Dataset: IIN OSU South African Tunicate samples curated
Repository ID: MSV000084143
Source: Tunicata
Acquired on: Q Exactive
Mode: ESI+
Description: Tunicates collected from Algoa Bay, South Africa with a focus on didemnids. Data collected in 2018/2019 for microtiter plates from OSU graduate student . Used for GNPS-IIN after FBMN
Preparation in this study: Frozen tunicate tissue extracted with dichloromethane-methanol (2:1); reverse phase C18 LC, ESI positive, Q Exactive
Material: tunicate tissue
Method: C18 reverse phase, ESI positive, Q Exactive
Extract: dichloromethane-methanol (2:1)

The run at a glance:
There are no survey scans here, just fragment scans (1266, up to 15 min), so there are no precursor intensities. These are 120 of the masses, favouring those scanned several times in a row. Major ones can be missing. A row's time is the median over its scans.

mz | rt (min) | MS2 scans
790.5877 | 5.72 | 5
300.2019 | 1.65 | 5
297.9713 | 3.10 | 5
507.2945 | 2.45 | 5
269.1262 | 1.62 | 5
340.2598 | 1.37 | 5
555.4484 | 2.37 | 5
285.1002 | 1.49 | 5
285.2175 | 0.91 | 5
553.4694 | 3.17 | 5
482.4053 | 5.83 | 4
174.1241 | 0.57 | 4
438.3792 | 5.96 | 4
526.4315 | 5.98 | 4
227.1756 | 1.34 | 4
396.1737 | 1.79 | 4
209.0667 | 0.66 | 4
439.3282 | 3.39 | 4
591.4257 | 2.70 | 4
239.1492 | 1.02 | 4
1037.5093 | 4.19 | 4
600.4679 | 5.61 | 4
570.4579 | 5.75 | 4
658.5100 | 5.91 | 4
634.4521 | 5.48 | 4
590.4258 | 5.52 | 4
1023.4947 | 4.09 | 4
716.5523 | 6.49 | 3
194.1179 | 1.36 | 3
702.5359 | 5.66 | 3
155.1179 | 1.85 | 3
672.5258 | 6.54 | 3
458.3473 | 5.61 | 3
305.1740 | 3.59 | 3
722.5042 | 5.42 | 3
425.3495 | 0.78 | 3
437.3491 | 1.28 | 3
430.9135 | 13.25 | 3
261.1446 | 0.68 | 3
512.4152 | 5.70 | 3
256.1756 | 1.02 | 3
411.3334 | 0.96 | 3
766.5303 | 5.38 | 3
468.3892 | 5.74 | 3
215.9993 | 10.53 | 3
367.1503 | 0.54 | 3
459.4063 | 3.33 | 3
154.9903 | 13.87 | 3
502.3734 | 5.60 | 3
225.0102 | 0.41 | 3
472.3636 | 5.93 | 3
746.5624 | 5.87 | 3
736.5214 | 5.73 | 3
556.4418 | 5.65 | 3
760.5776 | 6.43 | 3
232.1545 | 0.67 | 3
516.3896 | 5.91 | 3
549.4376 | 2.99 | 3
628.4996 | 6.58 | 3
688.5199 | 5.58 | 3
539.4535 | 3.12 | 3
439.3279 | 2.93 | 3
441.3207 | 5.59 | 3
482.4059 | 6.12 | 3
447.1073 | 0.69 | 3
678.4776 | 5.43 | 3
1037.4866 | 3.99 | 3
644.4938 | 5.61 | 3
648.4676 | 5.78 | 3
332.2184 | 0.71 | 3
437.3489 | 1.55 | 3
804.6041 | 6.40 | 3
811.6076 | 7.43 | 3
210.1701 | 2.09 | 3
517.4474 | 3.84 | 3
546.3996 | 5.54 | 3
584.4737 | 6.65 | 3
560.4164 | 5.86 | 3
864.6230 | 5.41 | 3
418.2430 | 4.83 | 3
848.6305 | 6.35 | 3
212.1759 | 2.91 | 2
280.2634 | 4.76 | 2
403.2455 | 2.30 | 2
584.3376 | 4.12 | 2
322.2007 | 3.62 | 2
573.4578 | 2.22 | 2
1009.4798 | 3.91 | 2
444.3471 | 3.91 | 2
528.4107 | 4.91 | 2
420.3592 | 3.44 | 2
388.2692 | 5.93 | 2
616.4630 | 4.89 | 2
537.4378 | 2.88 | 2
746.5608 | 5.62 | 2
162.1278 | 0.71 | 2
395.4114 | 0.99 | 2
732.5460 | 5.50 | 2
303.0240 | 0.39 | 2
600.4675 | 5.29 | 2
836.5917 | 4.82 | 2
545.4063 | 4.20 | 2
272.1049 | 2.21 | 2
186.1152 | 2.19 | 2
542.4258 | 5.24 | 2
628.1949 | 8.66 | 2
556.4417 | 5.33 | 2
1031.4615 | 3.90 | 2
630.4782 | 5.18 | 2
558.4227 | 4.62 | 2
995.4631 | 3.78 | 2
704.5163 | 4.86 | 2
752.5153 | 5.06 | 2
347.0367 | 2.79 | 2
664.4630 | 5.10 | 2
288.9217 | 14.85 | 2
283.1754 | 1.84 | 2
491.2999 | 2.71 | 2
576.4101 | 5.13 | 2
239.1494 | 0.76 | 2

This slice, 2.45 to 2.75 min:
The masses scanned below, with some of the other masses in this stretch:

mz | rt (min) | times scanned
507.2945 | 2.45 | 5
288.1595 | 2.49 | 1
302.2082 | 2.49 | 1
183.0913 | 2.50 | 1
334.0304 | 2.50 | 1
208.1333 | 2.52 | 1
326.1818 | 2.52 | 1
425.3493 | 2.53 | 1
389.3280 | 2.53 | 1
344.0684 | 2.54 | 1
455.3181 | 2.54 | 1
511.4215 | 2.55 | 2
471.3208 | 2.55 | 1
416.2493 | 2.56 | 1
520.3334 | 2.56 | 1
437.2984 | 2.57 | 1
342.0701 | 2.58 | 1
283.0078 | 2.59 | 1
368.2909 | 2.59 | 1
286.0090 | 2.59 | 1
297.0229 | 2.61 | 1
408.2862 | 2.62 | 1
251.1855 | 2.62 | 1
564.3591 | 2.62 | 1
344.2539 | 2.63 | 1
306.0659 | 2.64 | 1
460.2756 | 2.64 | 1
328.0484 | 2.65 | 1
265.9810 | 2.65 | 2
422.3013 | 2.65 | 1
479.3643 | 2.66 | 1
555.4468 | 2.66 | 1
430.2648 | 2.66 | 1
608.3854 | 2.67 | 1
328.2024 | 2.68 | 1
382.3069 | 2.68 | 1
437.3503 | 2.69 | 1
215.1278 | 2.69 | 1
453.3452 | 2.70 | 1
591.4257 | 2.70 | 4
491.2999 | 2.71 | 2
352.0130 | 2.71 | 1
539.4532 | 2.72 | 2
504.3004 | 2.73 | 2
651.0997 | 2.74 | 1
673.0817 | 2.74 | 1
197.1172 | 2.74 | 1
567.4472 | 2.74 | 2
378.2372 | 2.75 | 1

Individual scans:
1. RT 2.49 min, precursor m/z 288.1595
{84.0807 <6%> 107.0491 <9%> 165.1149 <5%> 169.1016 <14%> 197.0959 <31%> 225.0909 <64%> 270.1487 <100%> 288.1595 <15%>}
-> Tentative composition C17H22NO3+. (p = 0.80).
Peak formulas, by exact mass: 84.0807 C5H10N+; 107.0491 C7H7O+; 169.1016 C13H13+; 197.0959 C14H13O+; 225.0909 C15H13O2+; 270.1487 C17H20NO2+; 288.1595 precursor
Ranked candidates for C17H21NO3 [M+H]+: galanthamine, COc1ccc2c3c1OC1CC(O)C=CC31CCN(C)C2 (0.12); other (0.88)

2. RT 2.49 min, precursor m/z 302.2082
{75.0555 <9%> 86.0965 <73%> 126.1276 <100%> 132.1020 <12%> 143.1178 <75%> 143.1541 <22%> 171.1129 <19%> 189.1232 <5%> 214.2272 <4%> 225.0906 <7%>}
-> Ion C14H28N3O4+, likely [M+H]+ of C14H27N3O4; structure open. A better scan would help confirm this. (p = 0.75).
Peak formulas, by exact mass: 75.0555 C2H7N2O+; 86.0965 C5H12N+; 126.1276 C8H16N+; 132.1020 C6H14NO2+; 143.1178 C7H15N2O+; 143.1541 C8H19N2+; 171.1129 C8H15N2O2+; 189.1232 C8H17N2O3+; 214.2272 C12H28N3+
Ranked candidates for C14H27N3O4 [M+H]+: Gly-Ile-Ile, CCC(C)C(NC(=O)C(NC(=O)CN)C(C)CC)C(=O)O (0.12); Gly-Leu-Ile, CCC(C)C(NC(=O)C(CC(C)C)NC(=O)CN)C(=O)O (0.03); Gly-Ile-Leu, CCC(C)C(NC(=O)CN)C(=O)NC(CC(C)C)C(=O)O (0.03); other (0.82)

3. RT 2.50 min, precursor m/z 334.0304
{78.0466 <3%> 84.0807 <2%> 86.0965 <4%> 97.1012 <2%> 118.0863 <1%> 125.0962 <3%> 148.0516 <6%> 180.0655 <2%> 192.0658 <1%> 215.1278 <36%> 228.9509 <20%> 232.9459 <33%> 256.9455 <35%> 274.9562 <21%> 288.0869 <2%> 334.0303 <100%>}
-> Neutral losses: C3H9N to 274.9562. Small ions: 97.1012 C7H13+, 86.0965 C5H12N+, 84.0807 C5H10N+.

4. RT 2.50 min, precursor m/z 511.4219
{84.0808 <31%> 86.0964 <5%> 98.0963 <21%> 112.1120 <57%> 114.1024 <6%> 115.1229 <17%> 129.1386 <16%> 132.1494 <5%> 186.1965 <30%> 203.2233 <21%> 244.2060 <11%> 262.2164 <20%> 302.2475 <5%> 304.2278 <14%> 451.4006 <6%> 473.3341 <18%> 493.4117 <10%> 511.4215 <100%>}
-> Ion C28H55N4O4+, likely [M+H]+ of C28H54N4O4; structure open. (p = 0.79).
Peak formulas, by exact mass: 84.0808 C5H10N+; 86.0964 C5H12N+; 98.0963 C6H12N+; 112.1120 C7H14N+; 114.1024 C5H12N3+; 115.1229 C6H15N2+; 129.1386 C7H17N2+; 132.1494 C6H18N3+; 186.1965 C10H24N3+; 203.2233 C10H27N4+; 244.2060 C17H26N+; 262.2164 C17H28NO+; 451.4006 C26H51N4O2+; 493.4117 C28H53N4O3+; 511.4215 precursor

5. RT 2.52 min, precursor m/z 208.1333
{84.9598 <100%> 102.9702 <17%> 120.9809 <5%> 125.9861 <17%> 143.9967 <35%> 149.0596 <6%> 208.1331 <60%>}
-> Tentative composition C12H18NO2+. Much of the strong signal is not assigned to this ion.

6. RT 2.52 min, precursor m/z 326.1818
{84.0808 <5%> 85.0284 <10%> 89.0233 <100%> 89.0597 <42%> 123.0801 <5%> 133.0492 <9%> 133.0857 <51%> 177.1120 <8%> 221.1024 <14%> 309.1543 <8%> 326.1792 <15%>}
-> Likely 1,3,6,9,12,15,18-heptaoxacycloicosan-2-one, O=C1OCCOCCOCCOCCOCCOCCO1 (C13H24O8, [M+NH4]+). (p = 0.71).
Peak formulas, by exact mass: 85.0284 C4H5O2+; 89.0233 C3H5O3+; 89.0597 C4H9O2+; 123.0801 C8H11O+; 133.0492 C5H9O4+; 133.0857 C6H13O3+; 177.1120 C8H17O4+; 221.1024 C9H17O6+; 309.1543 C13H25O8+; 326.1792 precursor
Ranked candidates for C13H24O8 [M+NH4]+: 1,3,6,9,12,15,18-heptaoxacycloicosan-2-one, O=C1OCCOCCOCCOCCOCCOCCO1 (0.71); other (0.29)

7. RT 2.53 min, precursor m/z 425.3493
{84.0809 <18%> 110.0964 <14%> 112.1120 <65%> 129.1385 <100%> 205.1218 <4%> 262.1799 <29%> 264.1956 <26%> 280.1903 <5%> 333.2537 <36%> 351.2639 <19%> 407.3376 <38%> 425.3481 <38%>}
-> Neutral losses: H2O to 407.3376. Candidate ion formulas, none certain: C23H45N4O3+, score 0.64; C21H50N2O4P+, score 0.30. The first would be C23H44N4O3 as [M+H]+. Under C23H45N4O3+: assigned product ions: 407.3376 C23H43N4O2+, 351.2639 C20H35N2O3+, 333.2537 C20H33N2O2+, 280.1903 C16H26NO3+, 264.1956 C16H26NO2+, 205.1218 C13H17O2+, 129.1385 C7H17N2+, 112.1120 C7H14N+, 110.0964 C7H12N+, 84.0809 C5H10N+.

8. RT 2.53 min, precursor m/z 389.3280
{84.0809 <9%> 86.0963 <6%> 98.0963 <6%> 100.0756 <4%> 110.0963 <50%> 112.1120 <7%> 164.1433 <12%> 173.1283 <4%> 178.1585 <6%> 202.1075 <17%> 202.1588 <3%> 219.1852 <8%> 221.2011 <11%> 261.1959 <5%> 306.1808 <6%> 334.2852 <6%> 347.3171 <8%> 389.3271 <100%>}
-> Neutral losses: C2H2O to 347.3171. Small ions: 164.1433 C11H18N+, 112.1120 C7H14N+, 110.0963 C7H12N+, 98.0963 C6H12N+, 86.0963 C5H12N+, 84.0809 C5H10N+.

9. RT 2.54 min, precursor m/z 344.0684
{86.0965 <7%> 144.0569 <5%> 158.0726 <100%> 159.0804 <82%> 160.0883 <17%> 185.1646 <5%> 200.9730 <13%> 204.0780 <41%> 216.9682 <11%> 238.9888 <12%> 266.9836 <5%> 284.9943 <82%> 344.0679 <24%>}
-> Likely calcium adduct ion: CaC9H22NO8S+. (p = 0.66)

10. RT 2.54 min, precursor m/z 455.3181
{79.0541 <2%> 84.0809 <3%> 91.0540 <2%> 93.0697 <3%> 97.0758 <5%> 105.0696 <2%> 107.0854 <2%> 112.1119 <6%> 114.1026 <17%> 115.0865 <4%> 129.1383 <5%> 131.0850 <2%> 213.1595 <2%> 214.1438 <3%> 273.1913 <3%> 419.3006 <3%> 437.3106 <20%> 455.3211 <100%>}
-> Small ions: 131.0850 C10H11+, 129.1383 C7H17N2+, 115.0865 C5H11N2O+, 112.1119 C7H14N+, 107.0854 C8H11+, 105.0696 C8H9+, 97.0758 C5H9N2+, 93.0697 C7H9+, 91.0540 C7H7+, 84.0809 C5H10N+, 79.0541 C6H7+.

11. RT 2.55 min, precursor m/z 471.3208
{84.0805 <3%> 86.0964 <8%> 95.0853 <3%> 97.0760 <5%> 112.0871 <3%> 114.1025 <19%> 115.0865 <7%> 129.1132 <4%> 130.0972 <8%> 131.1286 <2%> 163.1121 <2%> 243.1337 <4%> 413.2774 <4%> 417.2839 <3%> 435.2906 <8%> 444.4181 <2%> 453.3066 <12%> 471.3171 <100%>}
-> Small ions: 163.1121 C11H15O+, 131.1286 C5H15N4+, 130.0972 C5H12N3O+, 129.1132 C5H13N4+, 115.0865 C5H11N2O+, 97.0760 C5H9N2+, 95.0853 C7H11+, 86.0964 C5H12N+, 84.0805 C5H10N+.

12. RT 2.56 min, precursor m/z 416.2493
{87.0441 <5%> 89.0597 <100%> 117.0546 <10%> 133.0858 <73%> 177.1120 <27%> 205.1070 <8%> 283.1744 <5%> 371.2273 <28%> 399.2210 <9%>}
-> Ion C17H38NO10+, likely [M+NH4]+ of C17H34O10; structure open. (p = 0.93).
Peak formulas, by exact mass: 87.0441 C4H7O2+; 89.0597 C4H9O2+; 117.0546 C5H9O3+; 133.0858 C6H13O3+; 177.1120 C8H17O4+; 205.1070 C9H17O5+; 283.1744 C12H27O7+; 371.2273 C16H35O9+; 399.2210 C17H35O10+
Ranked candidates for C17H34O10 [M+NH4]+: O=COCCOCCOCCOCCOCCOCCOCCOCCO (in silico) (0.20); other (0.80)

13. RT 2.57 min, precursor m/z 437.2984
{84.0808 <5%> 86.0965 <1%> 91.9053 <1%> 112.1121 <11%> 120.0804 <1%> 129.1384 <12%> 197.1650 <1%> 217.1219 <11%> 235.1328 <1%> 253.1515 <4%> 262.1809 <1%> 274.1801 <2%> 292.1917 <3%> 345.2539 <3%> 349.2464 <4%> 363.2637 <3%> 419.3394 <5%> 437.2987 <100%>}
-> Small ions: 129.1384 C7H17N2+, 120.0804 C8H10N+, 112.1121 C7H14N+, 86.0965 C5H12N+, 84.0808 C5H10N+.

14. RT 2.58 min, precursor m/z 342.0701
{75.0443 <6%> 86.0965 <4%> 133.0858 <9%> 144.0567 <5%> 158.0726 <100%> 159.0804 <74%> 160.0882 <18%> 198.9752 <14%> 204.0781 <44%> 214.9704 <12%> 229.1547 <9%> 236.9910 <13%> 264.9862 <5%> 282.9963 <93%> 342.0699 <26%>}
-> Tentative composition C15H21BrNO3+. (p = 0.65).
Peak formulas, by exact mass: 75.0443 C3H7O2+; 86.0965 C5H12N+; 158.0726 C11H10O+•; 159.0804 C11H11O+; 160.0882 C11H12O+•; 198.9752 C8H8BrO+; 204.0781 C12H12O3+•; 214.9704 C8H8BrO2+; 236.9910 C11H10BrO+; 264.9862 C12H10BrO2+; 282.9963 C12H12BrO3+; 342.0699 precursor

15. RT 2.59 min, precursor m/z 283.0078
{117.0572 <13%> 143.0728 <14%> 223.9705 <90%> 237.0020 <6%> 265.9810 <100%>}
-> Tentatively 5-Bromo-tryptophan, NC(Cc1c[nH]c2ccc(Br)cc12)C(=O)O or a related isomer (C11H11BrN2O2, [M+H]+). (p = 0.51). Likely class: Indoles and derivatives.
Peak formulas, by exact mass: 117.0572 C8H7N+•; 143.0728 C10H9N+•; 223.9705 C9H7BrNO+; 237.0020 C10H10BrN2+; 265.9810 C11H9BrNO2+
Ranked candidates for C11H11BrN2O2 [M+H]+: 5-Bromo-tryptophan, NC(Cc1c[nH]c2ccc(Br)cc12)C(=O)O (0.22); 2-amino-3-(6-bromo-1H-indol-3-yl)propanoic acid, NC(Cc1c[nH]c2cc(Br)ccc12)C(=O)O (0.18); other (0.60)

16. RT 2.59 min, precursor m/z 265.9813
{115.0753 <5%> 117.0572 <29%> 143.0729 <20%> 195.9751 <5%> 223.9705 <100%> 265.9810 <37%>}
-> Appears at about the same time as scan 15, and the two masses fit one molecule, C11H11BrN2O2, as [M+H]+ there and [M+H-NH3]+ here. That would make the ion C11H9BrNO2+.
Peak formulas, by exact mass: 117.0572 C8H7N+•; 143.0729 C10H9N+•; 195.9751 C8H7BrN+; 223.9705 C9H7BrNO+; 265.9810 precursor

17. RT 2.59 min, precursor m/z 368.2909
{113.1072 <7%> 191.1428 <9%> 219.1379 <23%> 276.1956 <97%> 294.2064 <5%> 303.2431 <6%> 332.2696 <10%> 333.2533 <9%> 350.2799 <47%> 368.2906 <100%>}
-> Ion C20H38N3O3+, likely [M+H]+ of C20H37N3O3; structure open. (p = 0.70).
Peak formulas, by exact mass: 113.1072 C6H13N2+; 191.1428 C13H19O+; 276.1956 C17H26NO2+; 294.2064 C17H28NO3+; 303.2431 C19H31N2O+; 332.2696 C20H34N3O+; 333.2533 C20H33N2O2+; 350.2799 C20H36N3O2+; 368.2906 precursor

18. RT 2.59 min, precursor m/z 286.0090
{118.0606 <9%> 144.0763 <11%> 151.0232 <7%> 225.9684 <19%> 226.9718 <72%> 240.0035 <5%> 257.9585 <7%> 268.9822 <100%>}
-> Neutral losses: NH3 to 268.9822. Candidate ion formulas, none certain: C8H10NNaO7P+, score 0.21.

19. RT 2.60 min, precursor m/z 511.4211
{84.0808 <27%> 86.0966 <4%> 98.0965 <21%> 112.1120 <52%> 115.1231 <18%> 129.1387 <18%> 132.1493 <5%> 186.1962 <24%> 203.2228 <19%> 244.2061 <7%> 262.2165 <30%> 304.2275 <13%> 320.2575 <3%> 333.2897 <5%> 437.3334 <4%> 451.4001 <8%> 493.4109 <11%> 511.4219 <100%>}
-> Ion C28H55N4O4+, likely [M+H]+ of C28H54N4O4; structure open. (p = 0.80).
Peak formulas, by exact mass: 84.0808 C5H10N+; 86.0966 C5H12N+; 98.0965 C6H12N+; 112.1120 C7H14N+; 115.1231 C6H15N2+; 129.1387 C7H17N2+; 132.1493 C6H18N3+; 186.1962 C10H24N3+; 203.2228 C10H27N4+; 244.2061 C17H26N+; 262.2165 C17H28NO+; 320.2575 C20H34NO2+; 333.2897 C21H37N2O+; 451.4001 C26H51N4O2+; 493.4109 C28H53N4O3+; 511.4219 precursor

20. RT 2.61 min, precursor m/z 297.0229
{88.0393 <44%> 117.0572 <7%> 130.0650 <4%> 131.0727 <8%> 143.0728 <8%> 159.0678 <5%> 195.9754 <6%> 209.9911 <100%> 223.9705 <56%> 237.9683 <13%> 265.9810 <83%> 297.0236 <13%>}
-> Likely 5-bromo-N-methyl-l-tryptophan, CNC(Cc1c[nH]c2ccc(Br)cc12)C(=O)O (C12H13BrN2O2, [M+H]+). (p = 0.80). Likely class: Carboxylic acids and derivatives.
Peak formulas, by exact mass: 88.0393 C3H6NO2+; 130.0650 C9H8N+ indolylmethyl (quinolinium); 195.9754 C8H7BrN+ (*c1c[nH]c2ccc(Br)cc12); 209.9911 C9H9BrN+ (*Cc1c[nH]c2ccc(Br)cc12); 223.9705 C9H7BrNO+; 265.9810 C11H9BrNO2+; 297.0236 precursor
Ranked candidates for C12H13BrN2O2 [M+H]+: 5-bromo-N-methyl-l-tryptophan, CNC(Cc1c[nH]c2ccc(Br)cc12)C(=O)O (0.80); other (0.20)

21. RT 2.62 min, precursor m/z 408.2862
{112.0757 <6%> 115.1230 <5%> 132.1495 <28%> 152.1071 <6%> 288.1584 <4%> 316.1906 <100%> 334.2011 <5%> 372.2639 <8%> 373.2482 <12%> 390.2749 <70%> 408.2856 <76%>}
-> Ion C22H38N3O4+, likely [M+H]+ of C22H37N3O4; structure open. (p = 0.79).
Peak formulas, by exact mass: 112.0757 C6H10NO+; 115.1230 C6H15N2+; 132.1495 C6H18N3+; 152.1071 C9H14NO+; 316.1906 C19H26NO3+; 334.2011 C19H28NO4+; 372.2639 C22H34N3O2+; 373.2482 C22H33N2O3+; 390.2749 C22H36N3O3+; 408.2856 precursor

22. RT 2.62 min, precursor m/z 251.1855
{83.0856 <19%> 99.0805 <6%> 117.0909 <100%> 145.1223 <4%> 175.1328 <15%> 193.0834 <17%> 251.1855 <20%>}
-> Ion C12H27O5+, likely [M+H]+ of C12H26O5; structure open. (p = 0.96). Likely class: Organooxygen compounds.
Peak formulas, by exact mass: 83.0856 C6H11+; 99.0805 C6H11O+; 117.0909 C6H13O2+; 145.1223 C8H17O2+; 175.1328 C9H19O3+; 251.1855 precursor
Ranked candidates for C12H26O5 [M+H]+: CC(O)COCC(C)OC(C)COCC(C)O (0.29); Tetrapropylene glycol, CC(O)COC(C)COC(C)COC(C)CO (0.18); CC(O)COC(C)COCC(C)OCC(C)O (0.17); 1-[2-[2-(2-hydroxypropoxy)propoxy]propoxy]propan-2-ol, CC(O)COCC(C)OCC(C)OCC(C)O (0.09); 3-[3-[3-(3-hydroxypropoxy)propoxy]propoxy]propan-1-ol, OCCCOCCCOCCCOCCCO (0.09); other (0.18)

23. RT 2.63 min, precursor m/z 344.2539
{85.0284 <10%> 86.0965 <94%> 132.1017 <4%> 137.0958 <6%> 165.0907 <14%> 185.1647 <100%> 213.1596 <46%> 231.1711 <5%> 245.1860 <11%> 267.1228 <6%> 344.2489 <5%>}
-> Tentatively Val-Leu-Ile, CCC(C)C(NC(=O)C(CC(C)C)NC(=O)C(N)C(C)C)C(=O)O or a related isomer (C17H33N3O4, [M+H]+). (p = 0.51). Likely class: Polypeptides.
Peak formulas, by exact mass: 85.0284 C4H5O2+; 86.0965 C5H12N+; 132.1017 C6H14NO2+; 137.0958 C9H13O+; 165.0907 C10H13O2+; 185.1647 C10H21N2O+; 213.1596 C11H21N2O2+; 231.1711 C11H23N2O3+; 245.1860 C12H25N2O3+

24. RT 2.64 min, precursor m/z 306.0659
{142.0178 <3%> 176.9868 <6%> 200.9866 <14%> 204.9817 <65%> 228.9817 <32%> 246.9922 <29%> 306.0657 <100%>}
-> Composition C13H18Cl2NO3+; not identified further. (p = 0.96).
Peak formulas, by exact mass: 142.0178 C4H10Cl2N+; 176.9868 C7H7Cl2O+; 200.9866 C9H7Cl2O+; 204.9817 C8H7Cl2O2+; 228.9817 C10H7Cl2O2+; 246.9922 C10H9Cl2O3+; 306.0657 precursor

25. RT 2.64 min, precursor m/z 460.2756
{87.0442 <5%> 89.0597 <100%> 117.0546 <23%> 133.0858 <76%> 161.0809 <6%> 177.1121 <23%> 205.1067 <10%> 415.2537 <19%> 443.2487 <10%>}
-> Likely COC(=O)COCCOCCOCCOCCOCCOCCOCCOCCO (C19H38O11, [M+NH4]+). (p = 0.70). Likely class: Carboxylic acids and derivatives.
Peak formulas, by exact mass: 87.0442 C4H7O2+; 89.0597 C4H9O2+ (*CCOCCO); 117.0546 C5H9O3+; 133.0858 C6H13O3+ (*CCOCCOCCO); 161.0809 C7H13O4+; 177.1121 C8H17O4+ (*CCOCCOCCOCCO); 205.1067 C9H17O5+; 415.2537 C18H39O10+; 443.2487 C19H39O11+
Ranked candidates for C19H38O11 [M+NH4]+: COC(=O)COCCOCCOCCOCCOCCOCCOCCOCCO (0.70); O=C(O)CCOCCOCCOCCOCCOCCOCCOCCOCCO (0.05); other (0.25)

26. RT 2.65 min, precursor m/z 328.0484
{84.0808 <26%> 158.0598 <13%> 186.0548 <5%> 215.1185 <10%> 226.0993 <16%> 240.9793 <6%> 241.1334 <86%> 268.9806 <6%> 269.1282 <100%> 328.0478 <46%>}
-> Composition C13H17Cl2NNaO3+; not identified further. This ion alone may not settle the call.

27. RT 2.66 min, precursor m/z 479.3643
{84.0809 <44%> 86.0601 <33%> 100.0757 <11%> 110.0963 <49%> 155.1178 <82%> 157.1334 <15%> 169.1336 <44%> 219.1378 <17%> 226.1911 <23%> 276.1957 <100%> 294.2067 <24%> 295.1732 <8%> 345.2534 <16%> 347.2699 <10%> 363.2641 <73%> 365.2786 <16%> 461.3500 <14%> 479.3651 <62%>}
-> Small ions: 110.0963 C7H12N+, 86.0601 C4H8NO+, 84.0809 C5H10N+.

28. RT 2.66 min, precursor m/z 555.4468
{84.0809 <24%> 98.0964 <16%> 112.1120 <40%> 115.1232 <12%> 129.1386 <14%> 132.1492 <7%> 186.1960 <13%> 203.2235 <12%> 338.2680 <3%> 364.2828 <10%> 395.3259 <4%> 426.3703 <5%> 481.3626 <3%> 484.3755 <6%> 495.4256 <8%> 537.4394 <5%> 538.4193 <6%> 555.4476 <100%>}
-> Ion C30H59N4O5+, likely [M+H]+ of C30H58N4O5; structure open. (p = 0.85).
Peak formulas, by exact mass: 84.0809 C5H10N+; 98.0964 C6H12N+; 112.1120 C7H14N+; 115.1232 C6H15N2+; 129.1386 C7H17N2+; 132.1492 C6H18N3+; 186.1960 C10H24N3+; 203.2235 C10H27N4+; 338.2680 C20H36NO3+; 395.3259 C23H43N2O3+; 481.3626 C27H49N2O5+; 484.3755 C26H50N3O5+; 495.4256 C28H55N4O3+; 537.4394 C30H57N4O4+; 538.4193 C30H56N3O5+; 555.4476 precursor

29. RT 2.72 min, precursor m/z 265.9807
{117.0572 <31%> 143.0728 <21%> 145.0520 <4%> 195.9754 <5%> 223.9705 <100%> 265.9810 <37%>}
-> Elutes with scan 15, and together they fit one molecule, C11H11BrN2O2, as [M+H]+ there and [M+H-NH3]+ here. That would make the ion C11H9BrNO2+.
Peak formulas, by exact mass: 117.0572 C8H7N+•; 143.0728 C10H9N+•; 195.9754 C8H7BrN+; 223.9705 C9H7BrNO+; 265.9810 precursor

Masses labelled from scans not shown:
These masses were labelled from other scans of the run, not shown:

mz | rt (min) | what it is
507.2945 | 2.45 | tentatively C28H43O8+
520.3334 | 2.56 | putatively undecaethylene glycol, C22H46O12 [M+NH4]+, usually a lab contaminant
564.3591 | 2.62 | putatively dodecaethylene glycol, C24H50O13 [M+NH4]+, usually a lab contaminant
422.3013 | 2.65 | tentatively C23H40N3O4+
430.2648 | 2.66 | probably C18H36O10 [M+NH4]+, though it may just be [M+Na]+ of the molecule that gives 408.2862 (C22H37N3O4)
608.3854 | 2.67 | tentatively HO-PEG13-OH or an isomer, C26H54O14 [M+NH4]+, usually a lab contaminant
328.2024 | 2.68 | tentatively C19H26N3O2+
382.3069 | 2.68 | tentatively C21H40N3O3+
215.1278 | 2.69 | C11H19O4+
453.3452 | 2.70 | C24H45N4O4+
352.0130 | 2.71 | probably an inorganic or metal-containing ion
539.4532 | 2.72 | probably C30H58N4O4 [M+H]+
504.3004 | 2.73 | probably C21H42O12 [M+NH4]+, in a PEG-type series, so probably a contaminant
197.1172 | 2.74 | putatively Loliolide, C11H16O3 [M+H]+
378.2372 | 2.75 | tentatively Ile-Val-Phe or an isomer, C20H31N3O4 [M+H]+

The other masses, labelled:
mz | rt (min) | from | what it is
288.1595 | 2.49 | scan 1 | tentatively C17H22NO3+
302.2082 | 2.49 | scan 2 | probably C14H27N3O4 [M+H]+
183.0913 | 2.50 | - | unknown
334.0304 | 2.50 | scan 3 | unknown
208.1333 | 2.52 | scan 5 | tentatively C12H18NO2+ (the spectrum may be mixed)
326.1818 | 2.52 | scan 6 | likely 1,3,6,9,12,15,18-heptaoxacycloicosan-2-one, C13H24O8 [M+NH4]+, usually a lab contaminant
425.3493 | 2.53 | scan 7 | unknown
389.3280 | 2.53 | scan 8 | unknown
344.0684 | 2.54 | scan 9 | probably a calcium adduct ion
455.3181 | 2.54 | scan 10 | unknown
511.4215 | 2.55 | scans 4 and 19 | probably C28H54N4O4 [M+H]+
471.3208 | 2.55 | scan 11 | unknown
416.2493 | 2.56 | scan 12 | probably C17H34O10 [M+NH4]+, in a PEG-type series, so probably a contaminant
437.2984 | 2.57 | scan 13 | unknown
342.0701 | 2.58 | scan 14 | tentatively C15H21BrNO3+
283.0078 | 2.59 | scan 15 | tentatively 5-Bromo-tryptophan or an isomer, C11H11BrN2O2 [M+H]+
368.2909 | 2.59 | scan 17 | probably C20H37N3O3 [M+H]+
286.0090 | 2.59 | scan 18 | unknown
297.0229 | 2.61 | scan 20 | likely 5-bromo-N-methyl-l-tryptophan, C12H13BrN2O2 [M+H]+
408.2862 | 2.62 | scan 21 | probably C22H37N3O4 [M+H]+
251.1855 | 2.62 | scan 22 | probably C12H26O5 [M+H]+
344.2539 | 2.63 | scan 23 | tentatively Val-Leu-Ile or an isomer, C17H33N3O4 [M+H]+
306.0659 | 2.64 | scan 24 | C13H18Cl2NO3+
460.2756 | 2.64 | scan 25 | likely COC(=O)COCCOCCOCCOCCOCCOCCOCCOCCO, C19H38O11 [M+NH4]+, usually a lab contaminant
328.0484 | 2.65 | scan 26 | probably C13H17Cl2NNaO3+
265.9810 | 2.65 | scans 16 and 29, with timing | probably [M+H-NH3]+ of the molecule that gives 283.0078 (tentatively 5-Bromo-tryptophan or an isomer)
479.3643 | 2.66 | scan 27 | unknown
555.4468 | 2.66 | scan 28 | probably C30H58N4O5 [M+H]+
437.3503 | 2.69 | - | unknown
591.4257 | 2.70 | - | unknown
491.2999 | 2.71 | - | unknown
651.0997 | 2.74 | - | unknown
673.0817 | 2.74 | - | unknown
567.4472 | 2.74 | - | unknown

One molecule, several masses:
- At 2.59 min, 2 masses probably come from one molecule, tentatively 5-Bromo-tryptophan or an isomer (C11H11BrN2O2): 283.0078 [M+H]+ and 265.9810 [M+H-NH3]+.